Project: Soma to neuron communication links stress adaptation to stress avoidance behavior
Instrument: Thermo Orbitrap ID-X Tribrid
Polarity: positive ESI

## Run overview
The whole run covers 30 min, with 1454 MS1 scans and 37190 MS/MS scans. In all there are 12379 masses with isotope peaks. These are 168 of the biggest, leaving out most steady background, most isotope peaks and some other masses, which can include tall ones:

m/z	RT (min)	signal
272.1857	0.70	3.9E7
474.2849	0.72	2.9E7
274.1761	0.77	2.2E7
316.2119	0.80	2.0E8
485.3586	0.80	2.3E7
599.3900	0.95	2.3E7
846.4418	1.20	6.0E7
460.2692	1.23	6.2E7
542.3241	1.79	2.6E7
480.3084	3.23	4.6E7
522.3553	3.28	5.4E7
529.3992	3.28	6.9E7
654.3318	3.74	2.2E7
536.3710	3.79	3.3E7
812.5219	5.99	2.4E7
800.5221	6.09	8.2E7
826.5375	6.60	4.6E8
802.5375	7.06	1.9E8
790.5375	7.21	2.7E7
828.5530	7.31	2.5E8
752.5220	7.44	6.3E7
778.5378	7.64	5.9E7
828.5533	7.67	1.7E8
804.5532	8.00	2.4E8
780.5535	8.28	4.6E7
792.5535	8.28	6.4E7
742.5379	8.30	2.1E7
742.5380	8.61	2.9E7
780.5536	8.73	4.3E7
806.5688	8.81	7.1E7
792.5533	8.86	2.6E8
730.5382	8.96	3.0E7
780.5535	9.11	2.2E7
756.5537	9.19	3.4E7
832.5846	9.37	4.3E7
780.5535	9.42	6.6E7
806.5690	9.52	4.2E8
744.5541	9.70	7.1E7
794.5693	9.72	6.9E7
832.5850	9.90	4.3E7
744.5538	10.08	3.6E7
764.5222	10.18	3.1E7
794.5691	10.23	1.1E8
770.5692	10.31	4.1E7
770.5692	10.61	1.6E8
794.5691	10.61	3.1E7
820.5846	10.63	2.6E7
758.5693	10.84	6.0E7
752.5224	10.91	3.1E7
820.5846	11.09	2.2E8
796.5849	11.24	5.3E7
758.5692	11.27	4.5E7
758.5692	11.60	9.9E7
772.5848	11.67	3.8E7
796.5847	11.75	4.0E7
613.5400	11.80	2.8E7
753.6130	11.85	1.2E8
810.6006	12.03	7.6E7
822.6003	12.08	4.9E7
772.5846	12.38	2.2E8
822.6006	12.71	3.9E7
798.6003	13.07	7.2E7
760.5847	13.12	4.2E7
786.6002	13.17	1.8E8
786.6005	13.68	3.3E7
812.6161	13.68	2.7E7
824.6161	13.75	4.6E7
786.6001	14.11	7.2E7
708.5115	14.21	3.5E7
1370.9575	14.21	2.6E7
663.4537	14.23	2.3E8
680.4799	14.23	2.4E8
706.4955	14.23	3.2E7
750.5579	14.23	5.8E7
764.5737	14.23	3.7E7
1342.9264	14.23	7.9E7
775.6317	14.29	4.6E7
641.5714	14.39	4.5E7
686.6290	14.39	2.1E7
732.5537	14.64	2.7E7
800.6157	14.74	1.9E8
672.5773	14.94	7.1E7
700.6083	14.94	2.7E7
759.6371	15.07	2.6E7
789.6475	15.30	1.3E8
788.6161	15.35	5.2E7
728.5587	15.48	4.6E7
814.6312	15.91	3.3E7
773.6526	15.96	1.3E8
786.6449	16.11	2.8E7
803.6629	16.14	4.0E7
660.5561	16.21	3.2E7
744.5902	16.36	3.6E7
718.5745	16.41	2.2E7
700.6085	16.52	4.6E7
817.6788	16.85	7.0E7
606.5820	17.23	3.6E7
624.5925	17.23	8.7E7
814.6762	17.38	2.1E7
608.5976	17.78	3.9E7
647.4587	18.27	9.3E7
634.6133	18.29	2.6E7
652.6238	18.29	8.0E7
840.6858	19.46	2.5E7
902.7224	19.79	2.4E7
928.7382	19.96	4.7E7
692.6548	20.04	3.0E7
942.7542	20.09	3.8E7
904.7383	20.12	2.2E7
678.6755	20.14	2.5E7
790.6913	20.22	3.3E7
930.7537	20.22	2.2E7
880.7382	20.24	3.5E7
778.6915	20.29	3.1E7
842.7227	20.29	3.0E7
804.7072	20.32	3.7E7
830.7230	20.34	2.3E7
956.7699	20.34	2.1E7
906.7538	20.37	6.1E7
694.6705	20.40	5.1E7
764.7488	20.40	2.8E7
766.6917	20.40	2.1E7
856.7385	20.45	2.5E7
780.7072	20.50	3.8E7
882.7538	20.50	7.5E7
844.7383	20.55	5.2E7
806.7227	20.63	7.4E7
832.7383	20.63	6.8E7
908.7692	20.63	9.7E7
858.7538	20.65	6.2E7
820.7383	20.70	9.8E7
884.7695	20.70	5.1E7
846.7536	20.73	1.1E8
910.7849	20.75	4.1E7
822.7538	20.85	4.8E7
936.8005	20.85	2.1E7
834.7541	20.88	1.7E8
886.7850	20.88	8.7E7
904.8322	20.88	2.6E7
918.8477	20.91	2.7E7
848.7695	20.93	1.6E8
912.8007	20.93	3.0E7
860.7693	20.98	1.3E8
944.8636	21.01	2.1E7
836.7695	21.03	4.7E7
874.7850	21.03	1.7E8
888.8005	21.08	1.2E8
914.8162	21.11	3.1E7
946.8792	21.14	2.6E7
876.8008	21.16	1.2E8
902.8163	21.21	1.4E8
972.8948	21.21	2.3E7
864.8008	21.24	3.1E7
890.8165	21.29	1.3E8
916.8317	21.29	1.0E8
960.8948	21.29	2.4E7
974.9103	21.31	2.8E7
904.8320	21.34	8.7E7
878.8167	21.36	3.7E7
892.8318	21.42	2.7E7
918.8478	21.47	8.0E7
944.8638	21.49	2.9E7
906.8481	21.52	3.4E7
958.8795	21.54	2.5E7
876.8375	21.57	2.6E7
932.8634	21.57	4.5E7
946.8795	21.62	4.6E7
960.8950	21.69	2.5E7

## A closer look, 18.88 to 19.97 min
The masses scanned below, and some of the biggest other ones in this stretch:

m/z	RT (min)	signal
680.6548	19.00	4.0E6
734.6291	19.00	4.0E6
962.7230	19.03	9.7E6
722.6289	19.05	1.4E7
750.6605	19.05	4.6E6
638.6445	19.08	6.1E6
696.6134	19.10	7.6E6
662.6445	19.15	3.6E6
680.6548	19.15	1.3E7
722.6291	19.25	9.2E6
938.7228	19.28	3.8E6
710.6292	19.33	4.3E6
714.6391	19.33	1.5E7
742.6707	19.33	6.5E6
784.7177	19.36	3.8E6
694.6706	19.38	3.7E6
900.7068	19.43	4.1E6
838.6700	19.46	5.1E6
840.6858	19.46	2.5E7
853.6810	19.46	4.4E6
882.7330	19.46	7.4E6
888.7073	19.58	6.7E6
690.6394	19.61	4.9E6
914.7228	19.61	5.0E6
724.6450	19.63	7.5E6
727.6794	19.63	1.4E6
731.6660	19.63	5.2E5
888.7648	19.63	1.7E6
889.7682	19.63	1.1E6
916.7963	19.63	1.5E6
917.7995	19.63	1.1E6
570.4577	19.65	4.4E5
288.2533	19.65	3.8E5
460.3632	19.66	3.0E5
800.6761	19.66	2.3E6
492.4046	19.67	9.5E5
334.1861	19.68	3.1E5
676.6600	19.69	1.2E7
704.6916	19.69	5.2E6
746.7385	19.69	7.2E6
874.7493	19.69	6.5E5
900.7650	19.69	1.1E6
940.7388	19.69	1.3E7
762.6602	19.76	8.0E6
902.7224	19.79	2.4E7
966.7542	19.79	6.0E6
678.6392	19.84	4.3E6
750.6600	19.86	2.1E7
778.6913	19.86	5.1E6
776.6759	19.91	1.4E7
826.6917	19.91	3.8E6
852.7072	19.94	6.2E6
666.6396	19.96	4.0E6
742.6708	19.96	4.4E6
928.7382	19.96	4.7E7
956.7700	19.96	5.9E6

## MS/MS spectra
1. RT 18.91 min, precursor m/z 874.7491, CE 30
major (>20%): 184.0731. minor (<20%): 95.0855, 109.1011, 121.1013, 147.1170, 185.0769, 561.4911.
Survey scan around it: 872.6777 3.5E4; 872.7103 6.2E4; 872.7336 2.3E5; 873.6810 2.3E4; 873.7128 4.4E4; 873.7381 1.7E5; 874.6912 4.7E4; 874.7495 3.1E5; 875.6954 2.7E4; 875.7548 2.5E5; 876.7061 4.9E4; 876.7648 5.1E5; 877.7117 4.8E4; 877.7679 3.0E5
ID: Fragments with one fitting formula: 147.1170 C11H15+, 121.1013 C9H13+, 109.1011 C8H13+, 95.0855 C7H11+.

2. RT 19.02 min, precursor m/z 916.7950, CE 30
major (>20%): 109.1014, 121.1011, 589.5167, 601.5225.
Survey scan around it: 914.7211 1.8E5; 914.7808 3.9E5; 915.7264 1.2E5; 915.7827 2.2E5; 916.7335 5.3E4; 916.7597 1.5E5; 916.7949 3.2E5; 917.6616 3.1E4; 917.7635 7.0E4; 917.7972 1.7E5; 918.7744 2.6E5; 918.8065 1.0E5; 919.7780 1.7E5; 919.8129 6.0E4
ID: Assigned product ions: 589.5167 C38H69O4+, 121.1011 C9H13+, 109.1014 C8H13+. Best ion formula, uncertain: C57H106NO7+.

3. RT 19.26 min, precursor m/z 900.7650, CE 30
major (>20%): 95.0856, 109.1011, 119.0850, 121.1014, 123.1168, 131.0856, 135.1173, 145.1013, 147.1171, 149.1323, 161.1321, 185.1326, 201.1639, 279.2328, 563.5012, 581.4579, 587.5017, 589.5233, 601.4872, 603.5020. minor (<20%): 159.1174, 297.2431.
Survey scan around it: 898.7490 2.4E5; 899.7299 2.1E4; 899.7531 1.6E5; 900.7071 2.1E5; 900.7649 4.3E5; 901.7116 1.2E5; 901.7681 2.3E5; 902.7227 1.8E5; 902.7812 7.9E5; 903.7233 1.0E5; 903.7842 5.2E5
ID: Fragments: 587.5017 C38H67O4+, 201.1639 C15H21+, 135.1173 C10H15+, 121.1014 C9H13+, 109.1011 C8H13+, 95.0856 C7H11+. Best ion formula, uncertain: C56H102NO7+.

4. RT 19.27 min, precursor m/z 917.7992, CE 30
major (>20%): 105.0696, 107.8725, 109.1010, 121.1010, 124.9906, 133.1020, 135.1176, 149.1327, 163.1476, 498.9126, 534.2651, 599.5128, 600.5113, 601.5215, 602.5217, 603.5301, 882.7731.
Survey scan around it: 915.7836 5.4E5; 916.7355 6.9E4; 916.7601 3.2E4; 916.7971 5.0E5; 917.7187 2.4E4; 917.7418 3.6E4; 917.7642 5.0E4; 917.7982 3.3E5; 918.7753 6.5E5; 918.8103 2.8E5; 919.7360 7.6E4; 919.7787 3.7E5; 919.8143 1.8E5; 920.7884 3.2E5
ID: Best ion formula, uncertain: C57H106NO7+. The selected precursor is its M+1 isotope peak.

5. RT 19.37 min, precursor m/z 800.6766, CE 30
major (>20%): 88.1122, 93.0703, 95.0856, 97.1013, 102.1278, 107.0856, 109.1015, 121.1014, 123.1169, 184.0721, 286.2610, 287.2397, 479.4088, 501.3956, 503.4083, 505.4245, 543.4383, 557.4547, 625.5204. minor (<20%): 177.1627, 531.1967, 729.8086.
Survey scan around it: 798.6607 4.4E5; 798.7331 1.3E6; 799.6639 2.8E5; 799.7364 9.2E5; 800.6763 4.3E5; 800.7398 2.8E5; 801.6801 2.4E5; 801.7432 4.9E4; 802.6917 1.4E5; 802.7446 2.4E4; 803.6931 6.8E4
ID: Fragment formulas: 479.4088 C30H55O4+, 123.1169 C9H15+, 102.1278 C6H16N+, 95.0856 C7H11+. Precursor ion composition C50H90NO6+; no structure assigned.

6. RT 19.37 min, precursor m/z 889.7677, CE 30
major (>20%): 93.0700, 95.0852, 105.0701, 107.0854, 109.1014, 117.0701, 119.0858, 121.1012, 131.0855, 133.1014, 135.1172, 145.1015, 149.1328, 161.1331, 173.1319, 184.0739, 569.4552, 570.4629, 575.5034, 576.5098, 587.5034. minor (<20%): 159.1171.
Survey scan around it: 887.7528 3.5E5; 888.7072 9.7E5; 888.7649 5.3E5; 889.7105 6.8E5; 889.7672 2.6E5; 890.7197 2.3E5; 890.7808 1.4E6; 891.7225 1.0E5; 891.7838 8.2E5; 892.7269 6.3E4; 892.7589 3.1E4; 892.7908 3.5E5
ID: Best ion formula, uncertain: C55H102NO7+. The spectrum may be mixed.

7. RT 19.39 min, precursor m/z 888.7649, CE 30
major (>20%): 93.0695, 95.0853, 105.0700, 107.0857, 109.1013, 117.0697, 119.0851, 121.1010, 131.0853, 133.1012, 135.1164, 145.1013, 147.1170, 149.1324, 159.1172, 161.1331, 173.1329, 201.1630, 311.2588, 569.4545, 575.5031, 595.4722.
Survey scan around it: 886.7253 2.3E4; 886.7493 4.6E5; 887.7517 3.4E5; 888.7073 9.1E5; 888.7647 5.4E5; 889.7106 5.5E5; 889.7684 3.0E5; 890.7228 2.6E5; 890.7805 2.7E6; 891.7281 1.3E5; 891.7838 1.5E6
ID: Fragments: 575.5031 C37H67O4+, 119.0851 C9H11+, 95.0853 C7H11+. Best ion formula, uncertain: C55H102NO7+. The spectrum may be mixed.

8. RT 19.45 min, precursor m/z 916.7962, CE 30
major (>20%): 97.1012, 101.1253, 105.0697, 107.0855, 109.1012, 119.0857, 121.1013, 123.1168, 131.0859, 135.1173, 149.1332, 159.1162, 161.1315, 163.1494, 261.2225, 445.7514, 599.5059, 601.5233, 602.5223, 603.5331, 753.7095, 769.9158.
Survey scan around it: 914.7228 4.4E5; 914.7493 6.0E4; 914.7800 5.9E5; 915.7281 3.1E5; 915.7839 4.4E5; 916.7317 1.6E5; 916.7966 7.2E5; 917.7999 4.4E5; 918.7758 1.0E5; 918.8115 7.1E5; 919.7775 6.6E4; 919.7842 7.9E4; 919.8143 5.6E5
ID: Assigned product ions: 603.5331 C39H71O4+, 135.1173 C10H15+, 123.1168 C9H15+, 121.1013 C9H13+, 105.0697 C8H9+, 97.1012 C7H13+. Best ion formula, uncertain: C57H106NO7+. Confidence 0.71.

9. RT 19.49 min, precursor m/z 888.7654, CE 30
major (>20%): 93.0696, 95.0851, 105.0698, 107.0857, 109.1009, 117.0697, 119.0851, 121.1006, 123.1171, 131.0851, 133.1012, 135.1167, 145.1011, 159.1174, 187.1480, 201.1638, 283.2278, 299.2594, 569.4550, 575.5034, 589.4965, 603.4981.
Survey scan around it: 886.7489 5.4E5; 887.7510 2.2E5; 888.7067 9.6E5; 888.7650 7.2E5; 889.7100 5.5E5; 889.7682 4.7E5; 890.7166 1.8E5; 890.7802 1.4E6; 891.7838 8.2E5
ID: Best ion formula, uncertain: C55H102NO7+. Confidence 0.87. Class: Glycerolipids. This scan alone may not settle the call. The spectrum may be mixed.

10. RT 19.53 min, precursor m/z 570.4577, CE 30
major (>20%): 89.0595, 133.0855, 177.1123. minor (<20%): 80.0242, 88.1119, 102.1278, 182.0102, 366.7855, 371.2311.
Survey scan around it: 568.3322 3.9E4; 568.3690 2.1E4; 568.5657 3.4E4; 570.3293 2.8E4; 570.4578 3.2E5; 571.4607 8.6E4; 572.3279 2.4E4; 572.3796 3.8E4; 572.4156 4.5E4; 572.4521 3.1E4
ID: Assigned product ions: 177.1123 C8H17O4+, 133.0855 C6H13O3+, 89.0595 C4H9O2+. Likely formula C29H60O9 ([M+NH4]+, ion C29H64NO9+). Confidence 0.93. Class: Organooxygen compounds.
Structure candidates for C29H60O9 [M+NH4]+, most likely first: CCCCCCCCCCCC(C)OCCOCCOCCOCCOCCOCCOCCOCCO 0.26; CCCCCCCCCCCCCOCCOCCOCCOCCOCCOCCOCCOCCO 0.14; CCCCCCCCCCC(CC)OCCOCCOCCOCCOCCOCCOCCOCCO (in silico) 0.04; CCCCCCC(CCCCCC)OCCOCCOCCOCCOCCOCCOCCOCCO (in silico) 0.03; none of these 0.53

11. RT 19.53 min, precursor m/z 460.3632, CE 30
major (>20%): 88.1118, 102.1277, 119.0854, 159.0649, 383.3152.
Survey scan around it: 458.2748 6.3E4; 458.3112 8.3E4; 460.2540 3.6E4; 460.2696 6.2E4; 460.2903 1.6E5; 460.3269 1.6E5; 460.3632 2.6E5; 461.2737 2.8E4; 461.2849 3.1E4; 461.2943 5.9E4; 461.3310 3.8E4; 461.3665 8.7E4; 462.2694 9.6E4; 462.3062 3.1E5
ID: Assigned product ions: 383.3152 C23H43O4+, 159.0649 C7H11O4+, 119.0854 C9H11+. Composition C25H50NO6+; not identified further. Confidence 0.96.

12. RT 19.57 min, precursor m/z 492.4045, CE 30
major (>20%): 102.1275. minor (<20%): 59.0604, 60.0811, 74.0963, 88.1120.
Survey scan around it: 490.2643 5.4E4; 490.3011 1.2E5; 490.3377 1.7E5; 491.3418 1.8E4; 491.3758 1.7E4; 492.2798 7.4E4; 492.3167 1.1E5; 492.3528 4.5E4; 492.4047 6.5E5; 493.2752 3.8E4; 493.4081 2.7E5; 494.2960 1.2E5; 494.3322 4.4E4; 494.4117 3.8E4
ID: Peaks explained: 102.1275 C6H16N+, 88.1120 C5H14N+. Best ion formula, uncertain: C30H54NO4+. Confidence 0.65.

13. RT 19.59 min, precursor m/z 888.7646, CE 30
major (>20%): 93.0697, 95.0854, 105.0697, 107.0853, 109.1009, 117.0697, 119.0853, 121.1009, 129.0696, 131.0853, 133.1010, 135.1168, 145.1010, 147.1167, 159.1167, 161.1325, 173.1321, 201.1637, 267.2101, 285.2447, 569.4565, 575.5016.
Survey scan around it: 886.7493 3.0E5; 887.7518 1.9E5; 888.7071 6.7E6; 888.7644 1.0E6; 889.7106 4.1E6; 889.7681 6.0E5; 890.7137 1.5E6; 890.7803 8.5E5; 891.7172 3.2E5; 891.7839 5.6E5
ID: Peaks explained: 201.1637 C15H21+, 131.0853 C10H11+, 119.0853 C9H11+, 95.0854 C7H11+. Best ion formula, uncertain: C55H102NO7+. Confidence 0.53. The spectrum may be mixed.

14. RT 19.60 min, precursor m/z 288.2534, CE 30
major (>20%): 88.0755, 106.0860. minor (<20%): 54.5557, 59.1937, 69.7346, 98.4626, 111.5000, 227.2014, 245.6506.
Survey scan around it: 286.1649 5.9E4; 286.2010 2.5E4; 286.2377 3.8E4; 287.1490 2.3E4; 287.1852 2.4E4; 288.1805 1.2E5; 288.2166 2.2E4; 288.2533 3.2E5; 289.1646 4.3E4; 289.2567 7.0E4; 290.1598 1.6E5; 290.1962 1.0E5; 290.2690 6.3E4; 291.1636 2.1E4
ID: Fragment formulas: 106.0860 C4H12NO2+, 88.0755 C4H10NO+. [M+H]+ of C16H33NO3: Lauryl diethanolamide, CCCCCCCCCCCC(=O)N(CCO)CCO, or an isomer much like it. Confidence 0.99. Class: Fatty Acyls.
Structure candidates for C16H33NO3 [M+H]+, most likely first: Lauryl diethanolamide, CCCCCCCCCCCC(=O)N(CCO)CCO 0.16; none of these 0.84

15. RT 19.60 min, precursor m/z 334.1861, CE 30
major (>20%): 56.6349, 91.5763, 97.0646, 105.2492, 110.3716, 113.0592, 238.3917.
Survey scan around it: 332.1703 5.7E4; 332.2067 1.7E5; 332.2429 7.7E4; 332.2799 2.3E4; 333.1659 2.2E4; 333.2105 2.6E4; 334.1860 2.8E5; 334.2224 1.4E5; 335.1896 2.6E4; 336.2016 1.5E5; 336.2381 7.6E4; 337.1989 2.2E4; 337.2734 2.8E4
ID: Composition C15H28NO7+; not identified further. This scan alone may not settle the call. Some main peaks are unassigned, so the spectrum may be mixed.

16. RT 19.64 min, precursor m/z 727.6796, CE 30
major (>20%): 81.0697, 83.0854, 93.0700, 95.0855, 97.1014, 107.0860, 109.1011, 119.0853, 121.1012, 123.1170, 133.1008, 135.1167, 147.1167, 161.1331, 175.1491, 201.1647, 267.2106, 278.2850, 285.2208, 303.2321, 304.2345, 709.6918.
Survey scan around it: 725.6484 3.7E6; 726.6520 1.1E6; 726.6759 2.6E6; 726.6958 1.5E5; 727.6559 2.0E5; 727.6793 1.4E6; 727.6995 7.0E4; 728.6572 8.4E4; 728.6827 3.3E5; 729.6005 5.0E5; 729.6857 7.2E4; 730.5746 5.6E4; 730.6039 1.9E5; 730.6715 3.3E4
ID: Fragments with one fitting formula: 123.1170 C9H15+, 109.1011 C8H13+, 97.1014 C7H13+, 95.0855 C7H11+, 81.0697 C6H9+. Formula candidates: C45H91O6+, score 0.38.

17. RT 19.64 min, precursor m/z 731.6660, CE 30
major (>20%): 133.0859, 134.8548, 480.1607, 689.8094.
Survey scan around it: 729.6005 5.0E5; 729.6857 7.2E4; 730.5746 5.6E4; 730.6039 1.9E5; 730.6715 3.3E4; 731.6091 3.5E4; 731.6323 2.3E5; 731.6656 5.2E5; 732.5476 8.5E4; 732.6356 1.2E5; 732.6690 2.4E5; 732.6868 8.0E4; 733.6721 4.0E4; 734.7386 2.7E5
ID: Best ion formula, uncertain: C46H87N2O4+. Another ion of the same compound would help confirm this.

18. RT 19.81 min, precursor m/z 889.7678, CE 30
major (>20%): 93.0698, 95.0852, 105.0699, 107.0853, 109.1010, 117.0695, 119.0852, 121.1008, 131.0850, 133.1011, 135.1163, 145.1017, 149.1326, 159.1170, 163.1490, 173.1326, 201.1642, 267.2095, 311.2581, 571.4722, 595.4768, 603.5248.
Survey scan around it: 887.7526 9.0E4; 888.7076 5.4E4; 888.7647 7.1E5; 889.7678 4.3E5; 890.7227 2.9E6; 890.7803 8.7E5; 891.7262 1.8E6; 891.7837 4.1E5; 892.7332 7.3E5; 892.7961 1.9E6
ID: Fragments with one fitting formula: 135.1163 C10H15+, 121.1008 C9H13+, 119.0852 C9H11+, 107.0853 C8H11+, 95.0852 C7H11+.

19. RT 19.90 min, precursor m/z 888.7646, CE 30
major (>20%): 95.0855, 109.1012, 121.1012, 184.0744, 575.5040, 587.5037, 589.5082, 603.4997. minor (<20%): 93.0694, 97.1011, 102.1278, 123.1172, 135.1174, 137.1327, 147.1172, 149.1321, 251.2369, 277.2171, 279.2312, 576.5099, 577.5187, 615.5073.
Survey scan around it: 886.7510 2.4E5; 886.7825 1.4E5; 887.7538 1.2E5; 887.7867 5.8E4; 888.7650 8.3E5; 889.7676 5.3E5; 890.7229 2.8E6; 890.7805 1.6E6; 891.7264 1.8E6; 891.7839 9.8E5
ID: Fragments with one fitting formula: 149.1321 C11H17+, 121.1012 C9H13+, 109.1012 C8H13+, 97.1011 C7H13+, 95.0855 C7H11+.

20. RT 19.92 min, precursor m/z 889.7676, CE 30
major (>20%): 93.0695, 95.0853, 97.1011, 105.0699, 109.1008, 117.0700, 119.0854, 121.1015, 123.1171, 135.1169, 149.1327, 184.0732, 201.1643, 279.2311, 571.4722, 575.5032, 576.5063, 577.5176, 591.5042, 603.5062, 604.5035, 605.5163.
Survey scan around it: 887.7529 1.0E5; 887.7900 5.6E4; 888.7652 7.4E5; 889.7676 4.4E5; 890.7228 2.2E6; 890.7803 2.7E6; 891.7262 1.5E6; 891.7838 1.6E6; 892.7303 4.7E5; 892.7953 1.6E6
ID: Fragments with one fitting formula: 109.1008 C8H13+, 105.0699 C8H9+, 97.1011 C7H13+, 95.0853 C7H11+, 93.0695 C7H9+.

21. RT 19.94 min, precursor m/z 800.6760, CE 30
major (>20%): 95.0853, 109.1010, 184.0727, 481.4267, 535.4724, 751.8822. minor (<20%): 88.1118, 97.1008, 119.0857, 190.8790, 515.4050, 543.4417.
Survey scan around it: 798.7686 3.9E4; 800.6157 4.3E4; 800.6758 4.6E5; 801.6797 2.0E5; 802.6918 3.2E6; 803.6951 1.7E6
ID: Fragments with one fitting formula: 119.0857 C9H11+, 109.1010 C8H13+, 97.1008 C7H13+, 95.0853 C7H11+, 88.1118 C5H14N+.

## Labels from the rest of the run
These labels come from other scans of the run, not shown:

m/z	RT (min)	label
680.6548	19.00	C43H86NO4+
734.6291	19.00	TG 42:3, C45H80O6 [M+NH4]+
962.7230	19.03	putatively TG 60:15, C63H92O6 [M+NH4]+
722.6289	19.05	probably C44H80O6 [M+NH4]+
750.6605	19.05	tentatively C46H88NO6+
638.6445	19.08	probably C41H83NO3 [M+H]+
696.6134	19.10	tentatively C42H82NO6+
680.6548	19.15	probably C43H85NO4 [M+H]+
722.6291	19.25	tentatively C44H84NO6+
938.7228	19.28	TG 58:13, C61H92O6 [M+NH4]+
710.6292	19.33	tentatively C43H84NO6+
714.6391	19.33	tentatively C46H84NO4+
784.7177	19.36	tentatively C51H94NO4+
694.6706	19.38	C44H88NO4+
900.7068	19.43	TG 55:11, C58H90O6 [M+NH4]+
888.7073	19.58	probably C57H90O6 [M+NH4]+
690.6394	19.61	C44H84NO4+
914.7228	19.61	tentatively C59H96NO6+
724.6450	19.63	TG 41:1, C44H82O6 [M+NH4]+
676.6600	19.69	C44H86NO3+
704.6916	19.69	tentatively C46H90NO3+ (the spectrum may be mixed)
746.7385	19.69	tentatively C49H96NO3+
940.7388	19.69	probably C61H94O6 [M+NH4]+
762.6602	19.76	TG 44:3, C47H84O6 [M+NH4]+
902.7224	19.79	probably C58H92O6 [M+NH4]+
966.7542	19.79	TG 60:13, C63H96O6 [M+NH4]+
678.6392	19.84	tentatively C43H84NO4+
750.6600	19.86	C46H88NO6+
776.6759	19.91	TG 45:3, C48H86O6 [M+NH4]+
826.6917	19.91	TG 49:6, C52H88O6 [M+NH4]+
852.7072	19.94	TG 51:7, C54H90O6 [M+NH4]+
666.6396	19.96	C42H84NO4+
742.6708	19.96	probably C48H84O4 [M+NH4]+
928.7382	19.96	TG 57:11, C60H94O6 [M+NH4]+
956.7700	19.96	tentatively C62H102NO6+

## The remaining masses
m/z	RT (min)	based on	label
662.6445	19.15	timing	probably [M+H-H2O]+ of the molecule that gives 680.6548 (C43H85NO4)
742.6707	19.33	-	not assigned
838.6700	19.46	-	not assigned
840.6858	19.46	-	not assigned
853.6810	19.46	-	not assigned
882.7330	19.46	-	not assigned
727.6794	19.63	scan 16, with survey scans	probably an isotope peak of 726.6760
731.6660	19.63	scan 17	tentatively C46H87N2O4+
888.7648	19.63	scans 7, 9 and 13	tentatively C55H102NO7+ (the spectrum may be mixed)
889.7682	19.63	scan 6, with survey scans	probably an isotope peak of 888.7648
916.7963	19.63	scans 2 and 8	tentatively C57H106NO7+
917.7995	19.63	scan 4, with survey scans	probably an isotope peak of 916.7963
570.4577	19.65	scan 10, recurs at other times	probably C29H60O9 [M+NH4]+ (perhaps background, or a peak's tail)
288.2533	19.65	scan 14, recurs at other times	Lauryl diethanolamide or an isomer, C16H33NO3 [M+H]+, usually a lab contaminant (perhaps background, or a peak's tail)
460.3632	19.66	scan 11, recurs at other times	C25H50NO6+ (perhaps background, or a peak's tail)
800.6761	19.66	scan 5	C50H90NO6+
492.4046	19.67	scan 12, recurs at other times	tentatively C30H54NO4+ (perhaps background, or a peak's tail)
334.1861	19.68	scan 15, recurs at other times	probably C15H28NO7+ (the spectrum may be mixed) (perhaps background, or a peak's tail)
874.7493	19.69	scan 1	not assigned
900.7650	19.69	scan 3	tentatively C56H102NO7+
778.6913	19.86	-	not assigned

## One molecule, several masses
- At 19.15 min, 2 masses probably come from one molecule, C43H85NO4: 680.6548 [M+H]+ and 662.6445 [M+H-H2O]+.